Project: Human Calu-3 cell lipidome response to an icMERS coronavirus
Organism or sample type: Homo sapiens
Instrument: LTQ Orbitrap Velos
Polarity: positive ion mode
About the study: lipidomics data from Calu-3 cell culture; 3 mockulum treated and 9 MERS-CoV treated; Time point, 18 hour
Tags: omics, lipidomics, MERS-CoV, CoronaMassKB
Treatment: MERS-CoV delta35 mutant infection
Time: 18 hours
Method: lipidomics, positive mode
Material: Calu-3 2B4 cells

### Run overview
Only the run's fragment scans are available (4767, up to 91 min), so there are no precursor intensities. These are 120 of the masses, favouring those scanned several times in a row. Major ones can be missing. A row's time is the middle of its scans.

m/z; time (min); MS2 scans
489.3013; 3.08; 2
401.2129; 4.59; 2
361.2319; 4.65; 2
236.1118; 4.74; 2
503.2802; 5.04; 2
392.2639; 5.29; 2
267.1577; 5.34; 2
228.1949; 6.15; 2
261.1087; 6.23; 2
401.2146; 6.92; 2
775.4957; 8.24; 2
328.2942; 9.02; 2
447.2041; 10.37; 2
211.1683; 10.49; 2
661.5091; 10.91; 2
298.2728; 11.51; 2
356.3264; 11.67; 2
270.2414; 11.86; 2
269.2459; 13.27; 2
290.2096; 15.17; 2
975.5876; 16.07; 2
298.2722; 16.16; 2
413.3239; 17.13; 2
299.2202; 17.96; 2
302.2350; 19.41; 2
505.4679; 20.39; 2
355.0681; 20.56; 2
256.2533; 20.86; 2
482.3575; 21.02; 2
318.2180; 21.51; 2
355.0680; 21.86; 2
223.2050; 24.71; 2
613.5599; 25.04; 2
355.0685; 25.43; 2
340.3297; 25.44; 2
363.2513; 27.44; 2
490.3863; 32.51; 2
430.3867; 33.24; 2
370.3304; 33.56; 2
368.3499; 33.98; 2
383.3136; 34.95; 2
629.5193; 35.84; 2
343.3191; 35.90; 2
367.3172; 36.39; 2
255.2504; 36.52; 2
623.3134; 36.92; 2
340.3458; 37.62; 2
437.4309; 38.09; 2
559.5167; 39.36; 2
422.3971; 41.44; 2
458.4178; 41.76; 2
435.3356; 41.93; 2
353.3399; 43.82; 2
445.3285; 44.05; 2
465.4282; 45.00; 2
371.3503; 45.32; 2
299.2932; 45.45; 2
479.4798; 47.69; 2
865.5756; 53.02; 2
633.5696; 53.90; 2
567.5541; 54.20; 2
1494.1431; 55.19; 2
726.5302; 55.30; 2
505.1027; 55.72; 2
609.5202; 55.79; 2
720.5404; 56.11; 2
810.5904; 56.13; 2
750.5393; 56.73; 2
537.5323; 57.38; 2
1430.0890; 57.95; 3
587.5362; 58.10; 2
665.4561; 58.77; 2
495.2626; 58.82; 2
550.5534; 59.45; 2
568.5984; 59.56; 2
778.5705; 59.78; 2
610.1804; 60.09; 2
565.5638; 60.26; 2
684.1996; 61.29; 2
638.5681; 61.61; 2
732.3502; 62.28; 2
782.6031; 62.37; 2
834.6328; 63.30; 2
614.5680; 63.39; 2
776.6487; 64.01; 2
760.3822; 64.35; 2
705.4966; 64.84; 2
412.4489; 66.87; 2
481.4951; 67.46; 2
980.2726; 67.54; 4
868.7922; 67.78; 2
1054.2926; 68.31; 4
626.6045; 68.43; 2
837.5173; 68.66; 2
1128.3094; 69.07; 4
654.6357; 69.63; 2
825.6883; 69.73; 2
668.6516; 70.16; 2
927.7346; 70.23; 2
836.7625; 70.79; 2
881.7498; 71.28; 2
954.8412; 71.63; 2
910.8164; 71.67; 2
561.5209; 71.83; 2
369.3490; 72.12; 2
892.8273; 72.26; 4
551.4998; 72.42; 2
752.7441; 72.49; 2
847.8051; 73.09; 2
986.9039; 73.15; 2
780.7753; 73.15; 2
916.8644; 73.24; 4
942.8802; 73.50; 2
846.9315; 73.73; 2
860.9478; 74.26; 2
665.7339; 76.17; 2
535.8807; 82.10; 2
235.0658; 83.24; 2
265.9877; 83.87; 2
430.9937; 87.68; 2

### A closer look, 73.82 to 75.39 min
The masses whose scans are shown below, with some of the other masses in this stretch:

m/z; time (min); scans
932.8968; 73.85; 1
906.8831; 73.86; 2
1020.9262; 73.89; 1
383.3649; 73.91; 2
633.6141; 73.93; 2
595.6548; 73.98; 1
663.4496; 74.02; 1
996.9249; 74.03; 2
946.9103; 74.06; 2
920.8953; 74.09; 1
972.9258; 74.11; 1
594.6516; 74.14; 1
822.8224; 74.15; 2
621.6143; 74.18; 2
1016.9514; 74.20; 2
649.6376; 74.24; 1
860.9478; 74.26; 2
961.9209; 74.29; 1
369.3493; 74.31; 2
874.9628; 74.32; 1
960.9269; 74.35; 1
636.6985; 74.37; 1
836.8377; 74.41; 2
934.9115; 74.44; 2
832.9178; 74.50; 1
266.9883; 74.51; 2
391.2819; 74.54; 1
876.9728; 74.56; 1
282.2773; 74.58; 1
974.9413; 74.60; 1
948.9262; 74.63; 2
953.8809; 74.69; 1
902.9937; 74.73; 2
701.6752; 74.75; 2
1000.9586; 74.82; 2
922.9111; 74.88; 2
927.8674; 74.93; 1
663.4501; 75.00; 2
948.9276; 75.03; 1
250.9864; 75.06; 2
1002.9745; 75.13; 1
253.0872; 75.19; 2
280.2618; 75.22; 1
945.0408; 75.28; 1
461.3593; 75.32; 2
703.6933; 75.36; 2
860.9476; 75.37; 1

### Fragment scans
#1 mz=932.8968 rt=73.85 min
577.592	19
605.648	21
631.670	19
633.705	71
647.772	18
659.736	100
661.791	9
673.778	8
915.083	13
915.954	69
Ion formula probably C60H118NO5+. A better scan would help confirm this.

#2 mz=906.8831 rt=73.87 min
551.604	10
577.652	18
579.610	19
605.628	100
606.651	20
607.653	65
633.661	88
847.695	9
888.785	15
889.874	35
Ion formula probably C58H116NO5+. A better scan would help confirm this.

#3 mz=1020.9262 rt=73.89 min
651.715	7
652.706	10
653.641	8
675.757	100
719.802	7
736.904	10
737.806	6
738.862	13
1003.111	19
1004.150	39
Ion formula probably C67H122NO5+. A better scan would help confirm this.

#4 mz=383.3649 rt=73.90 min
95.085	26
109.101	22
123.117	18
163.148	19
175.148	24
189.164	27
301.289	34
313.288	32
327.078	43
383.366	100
Ion formula C28H47+; adduct and structure open.
Peak assignments:
95.085 = C7H11+
109.101 = C8H13+
123.117 = C9H15+
163.148 = C12H19+
175.148 = C13H19+
189.164 = C14H21+
301.289 = C22H37+ (C6H10 lost)
313.288 = C23H37+ (C5H10 lost)
383.366 = C28H47+ (precursor)

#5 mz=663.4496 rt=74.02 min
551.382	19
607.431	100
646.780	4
Ion formula C42H64O4P+; adduct and structure open. A better scan would help confirm this.

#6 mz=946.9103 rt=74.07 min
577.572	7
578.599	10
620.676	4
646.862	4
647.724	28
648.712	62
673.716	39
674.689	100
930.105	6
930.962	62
Ion formula probably C61H120NO5+. A better scan would help confirm this.

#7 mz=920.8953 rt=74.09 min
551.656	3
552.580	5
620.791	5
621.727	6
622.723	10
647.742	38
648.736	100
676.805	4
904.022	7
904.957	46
Ion formula probably C59H118NO5+.
Peak assignments:
647.742 = C46H95+
648.736 = C45H94N+

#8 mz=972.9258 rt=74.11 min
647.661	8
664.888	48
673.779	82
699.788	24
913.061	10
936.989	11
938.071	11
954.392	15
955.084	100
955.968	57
Ion formula probably C63H122NO5+.

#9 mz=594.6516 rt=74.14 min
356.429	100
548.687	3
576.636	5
Ion formula C40H84NO+; adduct and structure open. A better scan would help confirm this.

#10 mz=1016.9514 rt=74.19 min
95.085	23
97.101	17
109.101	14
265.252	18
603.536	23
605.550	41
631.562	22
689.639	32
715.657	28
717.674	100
[M+NH4]+ of TG 62:2, C65H122O6 (rule-based lipid annotation). Sum composition; the individual chains are not resolved.
Peak assignments:
95.085 = C7H11+
97.101 = C7H13+
109.101 = C8H13+
265.252 = C18H33O+
603.536 = C39H71O4+
605.550 = C39H73O4+
715.657 = C47H87O4+
717.674 = C47H89O4+

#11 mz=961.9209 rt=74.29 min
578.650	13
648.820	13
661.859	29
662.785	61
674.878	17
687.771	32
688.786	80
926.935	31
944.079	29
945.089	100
Ion formula probably C61H121N2O5+. This ion alone may not settle the call.

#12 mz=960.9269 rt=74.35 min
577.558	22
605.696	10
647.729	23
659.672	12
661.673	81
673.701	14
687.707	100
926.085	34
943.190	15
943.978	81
Ion formula probably C62H122NO5+. A better scan would help confirm this.

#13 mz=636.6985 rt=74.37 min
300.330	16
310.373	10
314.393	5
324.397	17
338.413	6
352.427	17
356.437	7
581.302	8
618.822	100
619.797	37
Likely inorganic or metal-containing ion. A better scan would help confirm this.

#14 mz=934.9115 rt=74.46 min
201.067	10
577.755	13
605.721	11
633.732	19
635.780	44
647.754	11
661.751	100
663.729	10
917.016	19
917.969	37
Ion formula probably C60H120NO5+. A better scan would help confirm this.

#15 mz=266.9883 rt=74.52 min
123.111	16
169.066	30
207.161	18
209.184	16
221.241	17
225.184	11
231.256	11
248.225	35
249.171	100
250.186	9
Likely inorganic or metal-containing ion. A better scan would help confirm this.

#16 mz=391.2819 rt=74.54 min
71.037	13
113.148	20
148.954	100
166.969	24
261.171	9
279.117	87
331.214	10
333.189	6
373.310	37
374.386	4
Ion formula probably C24H39O4+. A better scan would help confirm this. Much of the strong signal is not assigned to this ion.

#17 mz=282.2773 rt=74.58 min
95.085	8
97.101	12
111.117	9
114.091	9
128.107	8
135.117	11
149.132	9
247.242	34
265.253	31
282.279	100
Tentatively the lipid FA 18:1 amide (C18H35NO, [M+H]+).
Peak assignments:
95.085 = C7H11+
97.101 = C7H13+
111.117 = C8H15+
114.091 = C6H12NO+
128.107 = C7H14NO+
135.117 = C10H15+
149.132 = C11H17+
247.242 = C18H31+ (H2O + NH3 lost)
265.253 = C18H33O+ (NH3 lost)
282.279 = C18H36NO+ (precursor)

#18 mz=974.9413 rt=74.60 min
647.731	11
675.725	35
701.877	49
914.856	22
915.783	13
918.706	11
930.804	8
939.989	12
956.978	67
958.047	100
Ion formula probably C63H124NO5+. A better scan would help confirm this.

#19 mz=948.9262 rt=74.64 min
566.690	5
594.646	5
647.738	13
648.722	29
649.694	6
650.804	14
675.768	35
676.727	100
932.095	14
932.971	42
Ion formula probably C61H122NO5+. A better scan would help confirm this.

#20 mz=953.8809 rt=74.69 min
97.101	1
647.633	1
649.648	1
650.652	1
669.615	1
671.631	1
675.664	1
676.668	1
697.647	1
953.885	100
Ion formula probably C61H118NaO5+.
Peak assignments:
97.101 = C7H13+
649.648 = C43H85O3+
669.615 = C43H82NaO3+
697.647 = C45H86NaO3+
953.885 = C61H118NaO5+ (precursor)

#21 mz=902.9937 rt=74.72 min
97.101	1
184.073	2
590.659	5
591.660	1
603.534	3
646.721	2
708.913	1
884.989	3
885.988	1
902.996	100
Losses from the precursor: H2O to 884.989. By mass alone: 97.101 C7H13+. Formula: undetermined. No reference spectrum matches.

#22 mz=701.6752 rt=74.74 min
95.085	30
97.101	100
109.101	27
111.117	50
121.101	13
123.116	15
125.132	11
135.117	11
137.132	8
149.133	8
Tentative formulas, best first: C47H89O3+, score 0.55. If right, neutral C47H88O3, [M+H]+. Under C47H89O3+: fragments: 149.133 C11H17+, 137.132 C10H17+, 135.117 C10H15+, 125.132 C9H17+, 123.116 C9H15+, 121.101 C9H13+, 111.117 C8H15+, 109.101 C8H13+, 97.101 C7H13+, 95.085 C7H11+. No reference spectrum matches.

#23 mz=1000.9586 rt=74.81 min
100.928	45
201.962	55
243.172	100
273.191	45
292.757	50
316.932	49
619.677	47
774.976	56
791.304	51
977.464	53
Ion formula probably C65H126NO5+. A better scan would help confirm this.

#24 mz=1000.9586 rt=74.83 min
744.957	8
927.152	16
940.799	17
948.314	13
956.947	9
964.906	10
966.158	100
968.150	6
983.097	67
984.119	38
Ion formula probably C65H126NO5+. A better scan would help confirm this.

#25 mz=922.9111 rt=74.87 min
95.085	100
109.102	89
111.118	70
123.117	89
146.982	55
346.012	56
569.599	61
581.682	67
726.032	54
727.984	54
Ion formula probably C59H120NO5+.

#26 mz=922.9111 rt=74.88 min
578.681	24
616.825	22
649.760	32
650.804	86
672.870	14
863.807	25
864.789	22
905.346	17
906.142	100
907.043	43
Ion formula probably C59H120NO5+. A better scan would help confirm this.

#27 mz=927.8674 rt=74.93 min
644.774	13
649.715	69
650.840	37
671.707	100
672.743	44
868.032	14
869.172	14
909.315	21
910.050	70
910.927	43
Ion formula probably C59H116NaO5+. This ion alone may not settle the call.

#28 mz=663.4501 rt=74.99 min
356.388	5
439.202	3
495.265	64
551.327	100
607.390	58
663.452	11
Tentatively Tris(2,4-di-tert-butylphenyl)phosphate, CC(C)(C)c1ccc(OP(=O)(Oc2ccc(C(C)(C)C)cc2C(C)(C)C)Oc2ccc(C(C)(C)C)cc2C(C)(C)C)c(C(C)(C)C)c1 (C42H63O4P, [M+H]+).
Peak assignments:
495.265 = C30H40O4P+
551.327 = C34H48O4P+
607.390 = C38H56O4P+ (C4H8 lost)
663.452 = C42H64O4P+ (precursor)
Chance of each structure for C42H63O4P [M+H]+:
0.54 Tris(2,4-di-tert-butylphenyl)phosphate, CC(C)(C)c1ccc(OP(=O)(Oc2ccc(C(C)(C)C)cc2C(C)(C)C)Oc2ccc(C(C)(C)C)cc2C(C)(C)C)c(C(C)(C)C)c1
0.04 tris(3,5-ditert-butylphenyl) phosphate, CC(C)(C)c1cc(OP(=O)(Oc2cc(C(C)(C)C)cc(C(C)(C)C)c2)Oc2cc(C(C)(C)C)cc(C(C)(C)C)c2)cc(C(C)(C)C)c1
0.42 something else

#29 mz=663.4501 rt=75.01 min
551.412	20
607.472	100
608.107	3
Ion formula C42H64O4P+; adduct and structure open. A better scan would help confirm this.

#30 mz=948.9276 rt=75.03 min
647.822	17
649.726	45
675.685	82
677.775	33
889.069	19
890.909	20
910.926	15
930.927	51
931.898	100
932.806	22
Ion formula probably C61H122NO5+.

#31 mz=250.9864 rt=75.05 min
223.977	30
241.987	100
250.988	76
Likely inorganic or metal-containing ion.

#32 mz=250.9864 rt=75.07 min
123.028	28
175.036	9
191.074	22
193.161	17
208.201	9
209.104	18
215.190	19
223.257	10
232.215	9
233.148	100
Likely inorganic or metal-containing ion. A better scan would help confirm this.

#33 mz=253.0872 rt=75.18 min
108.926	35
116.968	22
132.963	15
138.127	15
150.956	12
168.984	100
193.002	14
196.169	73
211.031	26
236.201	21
Formula: undetermined. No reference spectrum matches.

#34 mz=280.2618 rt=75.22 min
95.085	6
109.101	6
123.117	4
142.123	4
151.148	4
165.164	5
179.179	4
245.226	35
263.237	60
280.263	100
Ion formula C18H34NO+; adduct and structure open.
Peak assignments:
95.085 = C7H11+
109.101 = C8H13+
123.117 = C9H15+
142.123 = C8H16NO+
151.148 = C11H19+
165.164 = C12H21+
179.179 = C13H23+
245.226 = C18H29+ (H2O + NH3 lost)
263.237 = C18H31O+ (NH3 lost)
280.263 = C18H34NO+ (precursor)

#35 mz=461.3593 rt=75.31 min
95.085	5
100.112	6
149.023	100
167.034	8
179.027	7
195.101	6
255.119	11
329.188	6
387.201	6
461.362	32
Ion C29H49O4+, likely [M+H]+ of C29H48O4; structure open. A better scan would help confirm this.
Peak assignments:
95.085 = C7H11+
149.023 = C8H5O3+
167.034 = C8H7O4+
195.101 = C11H15O3+
461.362 = C29H49O4+ (precursor)
Chance of each structure for C29H48O4 [M+H]+:
0.09 1-O-decyl 2-O-undecyl benzene-1,2-dicarboxylate, CCCCCCCCCCCOC(=O)c1ccccc1C(=O)OCCCCCCCCCC
0.05 2-henicosoxycarbonylbenzoic acid, CCCCCCCCCCCCCCCCCCCCCOC(=O)c1ccccc1C(=O)O
0.86 something else

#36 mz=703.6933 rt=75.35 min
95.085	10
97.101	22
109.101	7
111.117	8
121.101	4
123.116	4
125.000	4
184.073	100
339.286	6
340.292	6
By mass alone: 111.117 C8H15+, 109.101 C8H13+, 97.101 C7H13+, 95.085 C7H11+. Formula: undetermined. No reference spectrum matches.

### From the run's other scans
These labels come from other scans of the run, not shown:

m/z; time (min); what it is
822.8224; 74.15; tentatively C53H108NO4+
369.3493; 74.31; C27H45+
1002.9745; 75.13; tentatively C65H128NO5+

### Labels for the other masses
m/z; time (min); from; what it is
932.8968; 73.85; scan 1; tentatively C60H118NO5+
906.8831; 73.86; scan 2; tentatively C58H116NO5+
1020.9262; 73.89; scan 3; tentatively C67H122NO5+
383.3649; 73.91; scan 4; C28H47+
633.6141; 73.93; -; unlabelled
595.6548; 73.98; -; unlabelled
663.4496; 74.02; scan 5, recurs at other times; probably C42H64O4P+ (perhaps background, or a peak's tail)
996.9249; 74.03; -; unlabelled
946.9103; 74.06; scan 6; tentatively C61H120NO5+
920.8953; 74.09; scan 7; tentatively C59H118NO5+
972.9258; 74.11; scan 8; tentatively C63H122NO5+
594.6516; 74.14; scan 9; probably C40H84NO+
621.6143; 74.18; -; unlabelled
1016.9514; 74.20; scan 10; TG 62:2, C65H122O6 [M+NH4]+
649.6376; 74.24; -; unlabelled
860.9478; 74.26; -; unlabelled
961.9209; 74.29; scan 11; tentatively C61H121N2O5+
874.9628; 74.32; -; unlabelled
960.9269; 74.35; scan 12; tentatively C62H122NO5+
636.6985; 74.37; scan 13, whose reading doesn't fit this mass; unlabelled
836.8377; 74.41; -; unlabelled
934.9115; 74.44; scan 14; tentatively C60H120NO5+
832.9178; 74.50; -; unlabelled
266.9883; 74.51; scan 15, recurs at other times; probably an inorganic or metal-containing ion (perhaps background, or a peak's tail)
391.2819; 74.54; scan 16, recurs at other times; tentatively C24H39O4+ (the spectrum may be mixed) (perhaps background, or a peak's tail)
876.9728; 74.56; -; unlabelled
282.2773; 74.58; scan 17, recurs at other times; tentatively FA 18:1 amide, C18H35NO [M+H]+, usually a lab contaminant (perhaps background, or a peak's tail)
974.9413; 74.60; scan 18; tentatively C63H124NO5+
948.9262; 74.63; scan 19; tentatively C61H122NO5+
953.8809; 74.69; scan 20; tentatively C61H118NaO5+
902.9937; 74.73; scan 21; unlabelled
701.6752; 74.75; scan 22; unlabelled
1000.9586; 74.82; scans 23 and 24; tentatively C65H126NO5+
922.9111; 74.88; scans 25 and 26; tentatively C59H120NO5+
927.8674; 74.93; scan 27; tentatively C59H116NaO5+
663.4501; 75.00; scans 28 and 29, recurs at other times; tentatively Tris(2,4-di-tert-butylphenyl)phosphate, C42H63O4P [M+H]+, usually a lab contaminant (perhaps background, or a peak's tail)
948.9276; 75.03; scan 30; tentatively C61H122NO5+
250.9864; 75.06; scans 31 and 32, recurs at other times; probably an inorganic or metal-containing ion (perhaps background, or a peak's tail)
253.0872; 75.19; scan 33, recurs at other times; unlabelled (perhaps background, or a peak's tail)
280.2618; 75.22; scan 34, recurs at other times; C18H34NO+ (perhaps background, or a peak's tail)
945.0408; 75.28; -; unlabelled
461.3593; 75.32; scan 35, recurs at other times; probably C29H48O4 [M+H]+ (perhaps background, or a peak's tail)
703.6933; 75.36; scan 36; unlabelled
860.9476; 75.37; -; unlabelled